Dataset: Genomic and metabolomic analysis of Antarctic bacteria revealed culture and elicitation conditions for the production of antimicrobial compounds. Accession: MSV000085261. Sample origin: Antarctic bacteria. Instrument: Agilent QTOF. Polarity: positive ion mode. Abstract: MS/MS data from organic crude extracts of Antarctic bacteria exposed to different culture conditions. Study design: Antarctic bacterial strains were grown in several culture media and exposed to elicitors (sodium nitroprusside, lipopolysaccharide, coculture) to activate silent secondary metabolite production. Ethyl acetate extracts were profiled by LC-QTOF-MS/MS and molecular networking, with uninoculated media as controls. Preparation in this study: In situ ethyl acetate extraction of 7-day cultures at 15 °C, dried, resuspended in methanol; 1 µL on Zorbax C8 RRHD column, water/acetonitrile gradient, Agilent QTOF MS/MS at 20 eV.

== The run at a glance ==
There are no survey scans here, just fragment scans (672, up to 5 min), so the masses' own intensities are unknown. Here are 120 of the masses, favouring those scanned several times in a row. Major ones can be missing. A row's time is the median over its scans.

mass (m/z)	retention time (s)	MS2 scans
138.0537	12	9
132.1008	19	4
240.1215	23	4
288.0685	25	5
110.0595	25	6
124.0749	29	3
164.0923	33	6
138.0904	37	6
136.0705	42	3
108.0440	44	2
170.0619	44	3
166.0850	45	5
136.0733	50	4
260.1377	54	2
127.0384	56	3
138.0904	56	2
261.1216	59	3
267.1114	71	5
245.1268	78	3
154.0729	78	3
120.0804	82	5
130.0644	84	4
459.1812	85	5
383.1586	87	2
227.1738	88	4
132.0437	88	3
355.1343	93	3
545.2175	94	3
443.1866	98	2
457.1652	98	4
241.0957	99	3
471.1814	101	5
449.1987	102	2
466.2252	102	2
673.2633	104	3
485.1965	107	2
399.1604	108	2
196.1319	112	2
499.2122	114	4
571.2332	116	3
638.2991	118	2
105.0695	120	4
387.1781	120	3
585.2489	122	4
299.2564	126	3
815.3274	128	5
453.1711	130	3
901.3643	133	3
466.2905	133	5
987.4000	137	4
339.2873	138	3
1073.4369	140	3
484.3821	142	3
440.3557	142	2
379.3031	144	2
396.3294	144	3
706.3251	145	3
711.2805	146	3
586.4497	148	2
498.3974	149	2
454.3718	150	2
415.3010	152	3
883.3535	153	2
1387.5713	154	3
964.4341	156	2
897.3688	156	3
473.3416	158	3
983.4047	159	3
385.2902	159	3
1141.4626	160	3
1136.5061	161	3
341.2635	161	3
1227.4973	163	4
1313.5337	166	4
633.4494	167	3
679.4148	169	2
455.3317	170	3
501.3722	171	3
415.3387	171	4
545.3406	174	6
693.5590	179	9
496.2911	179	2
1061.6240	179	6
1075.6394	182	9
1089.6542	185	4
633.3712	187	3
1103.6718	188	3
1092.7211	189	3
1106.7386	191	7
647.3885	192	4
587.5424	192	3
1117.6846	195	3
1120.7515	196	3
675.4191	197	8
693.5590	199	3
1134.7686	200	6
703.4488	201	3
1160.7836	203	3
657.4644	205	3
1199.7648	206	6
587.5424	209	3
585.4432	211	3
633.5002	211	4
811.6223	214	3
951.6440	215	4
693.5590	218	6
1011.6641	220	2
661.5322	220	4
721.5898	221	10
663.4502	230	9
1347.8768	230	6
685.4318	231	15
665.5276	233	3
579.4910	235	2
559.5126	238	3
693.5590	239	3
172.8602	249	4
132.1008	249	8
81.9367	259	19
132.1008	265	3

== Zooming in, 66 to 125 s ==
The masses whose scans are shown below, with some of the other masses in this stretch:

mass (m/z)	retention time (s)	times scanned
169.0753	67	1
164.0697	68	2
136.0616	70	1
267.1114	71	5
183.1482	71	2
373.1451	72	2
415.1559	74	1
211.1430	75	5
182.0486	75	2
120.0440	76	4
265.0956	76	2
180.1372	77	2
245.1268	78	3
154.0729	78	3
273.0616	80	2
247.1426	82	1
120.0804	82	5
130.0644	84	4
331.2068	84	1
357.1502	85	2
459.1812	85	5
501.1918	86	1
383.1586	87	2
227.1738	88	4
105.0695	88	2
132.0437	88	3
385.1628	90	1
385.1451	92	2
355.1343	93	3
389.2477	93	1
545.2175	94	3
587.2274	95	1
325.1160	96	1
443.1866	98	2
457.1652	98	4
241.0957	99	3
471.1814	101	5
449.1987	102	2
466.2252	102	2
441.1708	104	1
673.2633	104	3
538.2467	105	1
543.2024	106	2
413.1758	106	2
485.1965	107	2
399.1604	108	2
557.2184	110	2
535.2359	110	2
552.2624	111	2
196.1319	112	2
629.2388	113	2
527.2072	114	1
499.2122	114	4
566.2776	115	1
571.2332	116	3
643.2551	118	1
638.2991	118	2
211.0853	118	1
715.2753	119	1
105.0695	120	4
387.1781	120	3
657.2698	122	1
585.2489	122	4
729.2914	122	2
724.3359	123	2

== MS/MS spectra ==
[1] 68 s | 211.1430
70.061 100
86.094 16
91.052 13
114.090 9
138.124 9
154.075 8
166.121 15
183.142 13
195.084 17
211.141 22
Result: The ion is C11H19N2O2+. Much of the strong signal is not assigned to this ion.

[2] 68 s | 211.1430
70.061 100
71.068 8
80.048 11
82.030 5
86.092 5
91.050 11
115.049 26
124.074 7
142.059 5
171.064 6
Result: The ion is C11H19N2O2+. Much of the strong signal is not assigned to this ion.

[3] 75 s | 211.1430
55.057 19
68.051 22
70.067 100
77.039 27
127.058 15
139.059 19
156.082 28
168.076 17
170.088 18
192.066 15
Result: Ion C11H19N2O2+, likely [M+H]+ of C11H18N2O2; structure open. Much of the strong signal is not assigned to this ion.

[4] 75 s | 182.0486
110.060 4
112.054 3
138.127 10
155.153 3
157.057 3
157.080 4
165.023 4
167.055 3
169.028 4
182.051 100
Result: Tentative composition C6H8N5S+. A better scan would help confirm this.

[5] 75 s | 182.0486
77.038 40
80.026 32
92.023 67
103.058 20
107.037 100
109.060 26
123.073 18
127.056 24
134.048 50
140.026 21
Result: Tentative composition C6H8N5S+. Much of the strong signal is not assigned to this ion.

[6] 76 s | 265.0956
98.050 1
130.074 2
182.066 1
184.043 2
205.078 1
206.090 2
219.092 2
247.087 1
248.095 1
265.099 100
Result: Neutral losses: H2O to 247.087, CH2O2 to 219.092. Formula: undetermined. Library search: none.

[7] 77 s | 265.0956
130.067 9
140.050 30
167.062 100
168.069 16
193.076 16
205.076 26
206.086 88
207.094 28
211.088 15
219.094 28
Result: The ion is C16H13N2O2+. A better scan would help confirm this.

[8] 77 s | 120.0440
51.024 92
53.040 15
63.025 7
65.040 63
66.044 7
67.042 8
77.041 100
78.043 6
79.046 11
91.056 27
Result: The ion is C7H6NO+. Estimated probability 1.00.
Annotated peaks: 51.024 C4H3+ loss of C3H3NO; 65.040 C5H5+ loss of C2HNO

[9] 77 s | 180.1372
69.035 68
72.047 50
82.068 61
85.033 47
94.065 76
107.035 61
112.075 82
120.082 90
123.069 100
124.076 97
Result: Neutral losses: C4H8 to 124.076, C5H8 to 112.075. Small ions: 94.065 C6H8N+. Formula: undetermined. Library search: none.

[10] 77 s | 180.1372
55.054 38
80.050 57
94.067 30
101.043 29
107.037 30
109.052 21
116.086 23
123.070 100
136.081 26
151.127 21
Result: Tentative composition C11H18NO+. Much of the strong signal is not assigned to this ion.

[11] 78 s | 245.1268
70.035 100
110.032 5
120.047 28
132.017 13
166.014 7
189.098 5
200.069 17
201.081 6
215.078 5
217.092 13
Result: The ion is C14H17N2O2+. A better scan would help confirm this.

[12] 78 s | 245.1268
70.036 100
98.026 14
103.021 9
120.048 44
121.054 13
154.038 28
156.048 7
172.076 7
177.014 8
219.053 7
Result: Tentative composition C14H17N2O2+. A better scan would help confirm this. Much of the strong signal is not assigned to this ion.

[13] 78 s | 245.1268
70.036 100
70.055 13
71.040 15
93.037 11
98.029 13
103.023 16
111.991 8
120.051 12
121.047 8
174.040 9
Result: Tentative composition C14H17N2O2+. A better scan would help confirm this. Much of the strong signal is not assigned to this ion.

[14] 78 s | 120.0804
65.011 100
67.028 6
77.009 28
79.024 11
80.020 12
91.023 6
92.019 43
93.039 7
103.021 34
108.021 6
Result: Tentative composition C8H10N+. A better scan would help confirm this. Much of the strong signal is not assigned to this ion.

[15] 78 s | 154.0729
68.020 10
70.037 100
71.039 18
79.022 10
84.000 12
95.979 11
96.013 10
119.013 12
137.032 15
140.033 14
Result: Tentative composition C5H8N5O+. A better scan would help confirm this. Much of the strong signal is not assigned to this ion.

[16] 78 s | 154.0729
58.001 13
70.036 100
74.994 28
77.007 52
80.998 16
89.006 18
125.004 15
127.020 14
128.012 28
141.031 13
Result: Tentative composition C5H8N5O+. A better scan would help confirm this. Much of the strong signal is not assigned to this ion.

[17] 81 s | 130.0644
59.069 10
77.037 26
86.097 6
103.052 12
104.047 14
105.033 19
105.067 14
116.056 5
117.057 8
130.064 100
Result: Ion C9H8N+, likely [M+H]+ of C9H7N; structure open.

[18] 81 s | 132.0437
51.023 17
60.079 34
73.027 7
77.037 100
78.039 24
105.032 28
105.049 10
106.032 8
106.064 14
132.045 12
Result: Tentative composition C8H6NO+. The call may need more than this one scan. Estimated probability 0.60.
Annotated peaks: 51.023 C4H3+ loss of C4H3NO; 77.037 C6H5+ loss of C2HNO; 105.032 C7H5O+ loss of HCN; 132.045 C8H6NO+ (precursor)

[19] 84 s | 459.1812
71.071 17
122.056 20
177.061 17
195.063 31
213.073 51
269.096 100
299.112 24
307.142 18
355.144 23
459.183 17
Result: The ion is C19H32NaO11+. A better scan would help confirm this.

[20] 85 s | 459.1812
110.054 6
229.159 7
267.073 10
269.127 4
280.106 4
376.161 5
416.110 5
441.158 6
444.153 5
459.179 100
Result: The ion is C19H32NaO11+. A better scan would help confirm this.

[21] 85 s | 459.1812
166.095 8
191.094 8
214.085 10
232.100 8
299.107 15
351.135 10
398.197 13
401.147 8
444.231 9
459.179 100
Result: The ion is C19H32NaO11+. A better scan would help confirm this.

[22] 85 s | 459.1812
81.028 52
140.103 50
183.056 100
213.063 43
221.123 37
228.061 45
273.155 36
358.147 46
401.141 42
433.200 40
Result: The ion is C19H32NaO11+. A better scan would help confirm this.

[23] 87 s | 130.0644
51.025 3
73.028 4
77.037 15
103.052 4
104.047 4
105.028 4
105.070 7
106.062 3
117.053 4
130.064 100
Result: Ion C9H8N+, likely [M+H]+ of C9H7N; structure open.

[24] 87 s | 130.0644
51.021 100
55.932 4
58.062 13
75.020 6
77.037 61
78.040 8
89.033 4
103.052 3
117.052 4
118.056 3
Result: The ion is C9H8N+. A better scan would help confirm this. Much of the strong signal is not assigned to this ion.

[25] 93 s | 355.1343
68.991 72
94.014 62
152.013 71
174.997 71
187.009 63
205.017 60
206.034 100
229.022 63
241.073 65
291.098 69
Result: The ion is C15H24NaO8+. A better scan would help confirm this. Much of the strong signal is not assigned to this ion.

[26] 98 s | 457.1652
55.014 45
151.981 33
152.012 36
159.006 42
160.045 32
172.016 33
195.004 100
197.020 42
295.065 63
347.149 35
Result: Formula: undetermined. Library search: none.

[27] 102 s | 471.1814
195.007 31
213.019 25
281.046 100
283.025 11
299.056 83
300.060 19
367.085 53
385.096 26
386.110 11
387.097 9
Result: Likely CC(O)CC(=O)OC(C)CC(=O)OC(C)CC(=O)OC(C)CC(=O)OC(C)CC(=O)O (C20H32O11, [M+Na]+). Estimated probability 0.73. Class: Carboxylic acids and derivatives. A better scan would help confirm this.
Annotated peaks: 281.046 C7H14NaO10+ loss of C13H18O; 283.025 C6H12NaO11+ loss of C14H20; 299.056 C7H16NaO11+ loss of C13H16
Chance of each structure for C20H32O11 [M+Na]+: CC(O)CC(=O)OC(C)CC(=O)OC(C)CC(=O)OC(C)CC(=O)OC(C)CC(=O)O (0.73); something else (0.27)

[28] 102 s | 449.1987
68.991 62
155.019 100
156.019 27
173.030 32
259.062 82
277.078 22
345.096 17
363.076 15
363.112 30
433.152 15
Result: Elutes with scan 27, and the two masses fit one molecule, C20H32O11, as [M+Na]+ there and [M+H]+ here. That would make the ion C20H33O11+.

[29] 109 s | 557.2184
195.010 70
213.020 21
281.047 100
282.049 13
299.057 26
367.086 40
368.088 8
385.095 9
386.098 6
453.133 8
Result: Likely CC(O)CC(=O)OC(C)CC(=O)OC(C)CC(=O)OC(C)CC(=O)OC(C)CC(=O)OC(C)CC(=O)O (C24H38O13, [M+Na]+). Estimated probability 0.75. Class: Carboxylic acids and derivatives. A better scan would help confirm this.
Chance of each structure for C24H38O13 [M+Na]+: CC(O)CC(=O)OC(C)CC(=O)OC(C)CC(=O)OC(C)CC(=O)OC(C)CC(=O)OC(C)CC(=O)O (0.75); something else (0.25)

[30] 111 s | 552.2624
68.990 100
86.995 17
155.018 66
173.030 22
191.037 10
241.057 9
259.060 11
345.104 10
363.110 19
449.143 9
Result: Appears at about the same time as scan 29, and the two masses fit one molecule, C24H38O13, as [M+Na]+ there and [M+NH4]+ here. That would make the ion C24H42NO13+.
Annotated peaks: 259.060 C14H11O5+; 363.110 C11H23O13+ loss of C13H19N

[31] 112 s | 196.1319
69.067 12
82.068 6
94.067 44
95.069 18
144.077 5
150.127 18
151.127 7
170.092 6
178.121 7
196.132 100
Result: Tentative composition C11H18NO2+.

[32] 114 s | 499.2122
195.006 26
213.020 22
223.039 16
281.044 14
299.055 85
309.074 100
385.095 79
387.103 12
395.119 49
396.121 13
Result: The ion is C22H36NaO11+. A better scan would help confirm this.

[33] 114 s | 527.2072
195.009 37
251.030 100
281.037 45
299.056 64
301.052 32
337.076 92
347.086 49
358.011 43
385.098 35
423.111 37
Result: Ion C23H36NaO12+, likely [M+Na]+ of C23H36O12; structure open. Another ion of the same compound would help confirm this. Estimated probability 0.82.
Annotated peaks: 299.056 C7H16NaO11+

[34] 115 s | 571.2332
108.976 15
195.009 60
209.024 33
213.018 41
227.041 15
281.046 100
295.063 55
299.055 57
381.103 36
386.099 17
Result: Ion C25H40NaO13+, likely [M+Na]+ of C25H40O13; structure open. Estimated probability 0.92. Class: Carboxylic acids and derivatives. A better scan would help confirm this.
Annotated peaks: 227.041 C6H11O9+; 381.103 C14H21O12+ loss of C11H19NaO
Chance of each structure for C25H40O13 [M+Na]+: COC(=O)CC(C)OC(=O)CC(C)OC(=O)CC(C)OC(=O)CC(C)OC(=O)CC(C)OC(=O)CC(C)O (in silico) (0.16); CCC(O)C(=O)OC(CC)C(=O)OC(CC)C(=O)OC(CC)C(=O)OC(CC)C(=O)OC(CC)C(=O)OC (0.03); something else (0.81)

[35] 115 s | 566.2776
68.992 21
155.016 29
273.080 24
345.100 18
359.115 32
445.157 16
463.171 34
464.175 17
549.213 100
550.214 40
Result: Elutes with scan 34, and the two masses fit one molecule, C25H40O13, as [M+Na]+ there and [M+NH4]+ here. That would make the ion C25H44NO13+.

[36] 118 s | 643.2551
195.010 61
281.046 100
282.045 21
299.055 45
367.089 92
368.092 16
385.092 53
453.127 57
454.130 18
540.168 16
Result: Likely CC(O)CC(=O)OC(C)CC(=O)OC(C)CC(=O)OC(C)CC(=O)OC(C)CC(=O)OC(C)CC(=O)OC(C)CC(=O)O (C28H44O15, [M+Na]+). Estimated probability 0.75. Class: Carboxylic acids and derivatives. A better scan would help confirm this.
Annotated peaks: 367.089 C13H19O12+; 385.092 C11H22NaO13+
Chance of each structure for C28H44O15 [M+Na]+: CC(O)CC(=O)OC(C)CC(=O)OC(C)CC(=O)OC(C)CC(=O)OC(C)CC(=O)OC(C)CC(=O)OC(C)CC(=O)O (0.75); something else (0.25)

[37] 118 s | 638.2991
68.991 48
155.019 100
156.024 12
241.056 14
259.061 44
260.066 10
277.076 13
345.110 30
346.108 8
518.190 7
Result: Comes out with scan 36, and together they fit one molecule, C28H44O15, as [M+Na]+ there and [M+NH4]+ here. Tentatively CC(O)CC(=O)OC(C)CC(=O)OC(C)CC(=O)OC(C)CC(=O)OC(C)CC(=O)OC(C)CC(=O)OC(C)CC(=O)O (C28H44O15, [M+NH4]+). Estimated probability 0.70. Class: Carboxylic acids and derivatives. A better scan would help confirm this.
Annotated peaks: 241.056 C7H13O9+; 259.061 C14H11O5+; 277.076 C7H17O11+; 345.110 C22H17O4+; 346.108 C21H16NO4+
Chance of each structure for C28H44O15 [M+NH4]+: CC(O)CC(=O)OC(C)CC(=O)OC(C)CC(=O)OC(C)CC(=O)OC(C)CC(=O)OC(C)CC(=O)OC(C)CC(=O)O (0.70); something else (0.30)

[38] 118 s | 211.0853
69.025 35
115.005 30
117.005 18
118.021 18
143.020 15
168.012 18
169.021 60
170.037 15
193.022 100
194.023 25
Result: The ion is C13H11N2O+. A better scan would help confirm this.

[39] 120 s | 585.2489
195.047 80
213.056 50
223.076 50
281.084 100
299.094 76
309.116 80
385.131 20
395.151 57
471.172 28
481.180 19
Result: Ion C26H42NaO13+, likely [M+Na]+ of C26H42O13; structure open. Estimated probability 0.93. Class: Carboxylic acids and derivatives. A better scan would help confirm this.
Annotated peaks: 213.056 C13H9O3+; 223.076 C15H11O2+; 299.094 C10H19O10+
Chance of each structure for C26H42O13 [M+Na]+: CCOC(=O)CC(C)OC(=O)CC(C)OC(=O)CC(C)OC(=O)CC(C)OC(=O)CC(C)OC(=O)CC(C)O (in silico) (0.14); something else (0.86)

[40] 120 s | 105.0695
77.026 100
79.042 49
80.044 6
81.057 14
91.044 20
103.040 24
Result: Tentative composition C8H9+.

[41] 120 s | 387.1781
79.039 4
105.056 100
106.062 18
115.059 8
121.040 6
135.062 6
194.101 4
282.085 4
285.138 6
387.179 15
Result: Tentative composition C22H27O6+. A better scan would help confirm this. Much of the strong signal is not assigned to this ion.

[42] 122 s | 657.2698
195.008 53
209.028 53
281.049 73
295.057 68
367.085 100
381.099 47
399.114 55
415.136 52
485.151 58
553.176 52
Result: Ion C29H46NaO15+, likely [M+Na]+ of C29H46O15; structure open. Estimated probability 0.74. Class: Carboxylic acids and derivatives. Another ion of the same compound would help confirm this.
Annotated peaks: 399.114 C14H23O13+

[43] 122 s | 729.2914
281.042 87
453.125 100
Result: Ion C32H50NaO17+, likely [M+Na]+ of C32H50O17; structure open. Estimated probability 0.88. Class: Carboxylic acids and derivatives. A better scan would help confirm this.
Annotated peaks: 453.125 C17H25O14+
Chance of each structure for C32H50O17 [M+Na]+: CC(O)CC(=O)OC(C)CC(=O)OC(C)CC(=O)OC(C)CC(=O)OC(C)CC(=O)OC(C)CC(=O)OC(C)CC(=O)OC(C)CC(=O)O (in silico) (0.17); something else (0.83)

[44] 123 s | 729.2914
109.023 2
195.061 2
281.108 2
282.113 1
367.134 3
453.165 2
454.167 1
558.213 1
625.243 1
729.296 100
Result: Ion C32H50NaO17+, likely [M+Na]+ of C32H50O17; structure open. Estimated probability 0.93. Class: Carboxylic acids and derivatives. A better scan would help confirm this.
Annotated peaks: 195.061 C8H12NaO4+; 729.296 C32H50NaO17+ (precursor)
Chance of each structure for C32H50O17 [M+Na]+: CC(O)CC(=O)OC(C)CC(=O)OC(C)CC(=O)OC(C)CC(=O)OC(C)CC(=O)OC(C)CC(=O)OC(C)CC(=O)OC(C)CC(=O)O (in silico) (0.21); something else (0.79)

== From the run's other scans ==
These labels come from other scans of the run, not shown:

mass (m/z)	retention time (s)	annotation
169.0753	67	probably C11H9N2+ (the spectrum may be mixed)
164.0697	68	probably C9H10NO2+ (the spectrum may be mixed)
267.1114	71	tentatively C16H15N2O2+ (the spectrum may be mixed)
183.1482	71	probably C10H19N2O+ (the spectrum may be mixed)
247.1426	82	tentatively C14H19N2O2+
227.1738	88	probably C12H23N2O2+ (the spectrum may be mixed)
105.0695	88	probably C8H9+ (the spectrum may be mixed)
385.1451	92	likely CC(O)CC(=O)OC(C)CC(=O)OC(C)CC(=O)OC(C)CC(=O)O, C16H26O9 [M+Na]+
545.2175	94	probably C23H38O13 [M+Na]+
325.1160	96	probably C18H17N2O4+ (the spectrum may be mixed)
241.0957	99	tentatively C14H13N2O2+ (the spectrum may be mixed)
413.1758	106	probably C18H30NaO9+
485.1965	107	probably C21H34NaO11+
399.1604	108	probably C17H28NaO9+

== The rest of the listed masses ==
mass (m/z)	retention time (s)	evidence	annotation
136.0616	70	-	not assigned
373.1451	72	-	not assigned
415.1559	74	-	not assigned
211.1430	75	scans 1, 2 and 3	probably C11H18N2O2 [M+H]+ (the spectrum may be mixed)
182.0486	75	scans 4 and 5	tentatively C6H8N5S+
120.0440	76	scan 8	C7H6NO+
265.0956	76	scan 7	probably C16H13N2O2+
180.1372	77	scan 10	tentatively C11H18NO+ (the spectrum may be mixed)
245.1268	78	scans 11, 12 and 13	probably C14H17N2O2+
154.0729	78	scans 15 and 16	tentatively C5H8N5O+ (the spectrum may be mixed)
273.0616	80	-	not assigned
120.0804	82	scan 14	tentatively C8H10N+ (the spectrum may be mixed)
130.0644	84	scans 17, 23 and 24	probably C9H7N [M+H]+
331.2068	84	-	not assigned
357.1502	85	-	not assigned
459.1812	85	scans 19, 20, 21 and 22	probably C19H32NaO11+
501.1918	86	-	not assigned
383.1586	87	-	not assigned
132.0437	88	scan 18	tentatively C8H6NO+
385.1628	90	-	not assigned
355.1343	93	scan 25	probably C15H24NaO8+ (the spectrum may be mixed)
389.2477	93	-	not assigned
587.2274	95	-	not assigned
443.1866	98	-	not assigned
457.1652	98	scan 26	not assigned
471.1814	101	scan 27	likely CC(O)CC(=O)OC(C)CC(=O)OC(C)CC(=O)OC(C)CC(=O)OC(C)CC(=O)O, C20H32O11 [M+Na]+
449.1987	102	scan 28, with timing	probably [M+H]+ of the molecule that gives 471.1814 (C20H32O11)
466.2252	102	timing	probably [M+NH4]+ of the molecule that gives 471.1814 (C20H32O11)
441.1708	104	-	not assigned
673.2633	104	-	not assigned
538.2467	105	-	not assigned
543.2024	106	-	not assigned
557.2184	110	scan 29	likely CC(O)CC(=O)OC(C)CC(=O)OC(C)CC(=O)OC(C)CC(=O)OC(C)CC(=O)OC(C)CC(=O)O, C24H38O13 [M+Na]+, usually a lab contaminant
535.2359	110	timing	probably [M+H]+ of the molecule that gives 557.2184 (C24H38O13), usually a lab contaminant
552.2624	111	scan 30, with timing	probably [M+NH4]+ of the molecule that gives 557.2184 (C24H38O13), usually a lab contaminant
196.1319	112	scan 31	tentatively C11H18NO2+
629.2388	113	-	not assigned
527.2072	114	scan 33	probably C23H36O12 [M+Na]+
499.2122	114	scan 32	probably C22H36NaO11+
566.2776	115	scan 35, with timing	probably [M+NH4]+ of the molecule that gives 571.2332 (C25H40O13)
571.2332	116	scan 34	probably C25H40O13 [M+Na]+
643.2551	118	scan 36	likely CC(O)CC(=O)OC(C)CC(=O)OC(C)CC(=O)OC(C)CC(=O)OC(C)CC(=O)OC(C)CC(=O)OC(C)CC(=O)O, C28H44O15 [M+Na]+, usually a lab contaminant
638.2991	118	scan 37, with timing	probably [M+NH4]+ of the molecule that gives 643.2551 (C28H44O15), usually a lab contaminant
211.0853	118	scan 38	probably C13H11N2O+
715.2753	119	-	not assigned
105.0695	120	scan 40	tentatively C8H9+
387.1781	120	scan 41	tentatively C22H27O6+ (the spectrum may be mixed)
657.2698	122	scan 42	probably C29H46O15 [M+Na]+
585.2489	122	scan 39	probably C26H42O13 [M+Na]+
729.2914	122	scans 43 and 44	probably C32H50O17 [M+Na]+
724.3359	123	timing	probably [M+NH4]+ of the molecule that gives 729.2914 (C32H50O17)

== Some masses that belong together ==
- At 101 s, 3 masses probably come from one molecule, likely CC(O)CC(=O)OC(C)CC(=O)OC(C)CC(=O)OC(C)CC(=O)OC(C)CC(=O)O (C20H32O11): 471.1814 [M+Na]+, 449.1987 [M+H]+ and 466.2252 [M+NH4]+.
- At 110 s, 3 masses probably come from one molecule, likely CC(O)CC(=O)OC(C)CC(=O)OC(C)CC(=O)OC(C)CC(=O)OC(C)CC(=O)OC(C)CC(=O)O (C24H38O13), usually a lab contaminant: 557.2184 [M+Na]+, 535.2359 [M+H]+ and 552.2624 [M+NH4]+.
- At 116 s, 2 masses probably come from one molecule, C25H40O13: 571.2332 [M+Na]+ and 566.2776 [M+NH4]+.
- At 118 s, 2 masses probably come from one molecule, likely CC(O)CC(=O)OC(C)CC(=O)OC(C)CC(=O)OC(C)CC(=O)OC(C)CC(=O)OC(C)CC(=O)OC(C)CC(=O)O (C28H44O15), usually a lab contaminant: 643.2551 [M+Na]+ and 638.2991 [M+NH4]+.
- At 122 s, 2 masses probably come from one molecule, C32H50O17: 729.2914 [M+Na]+ and 724.3359 [M+NH4]+.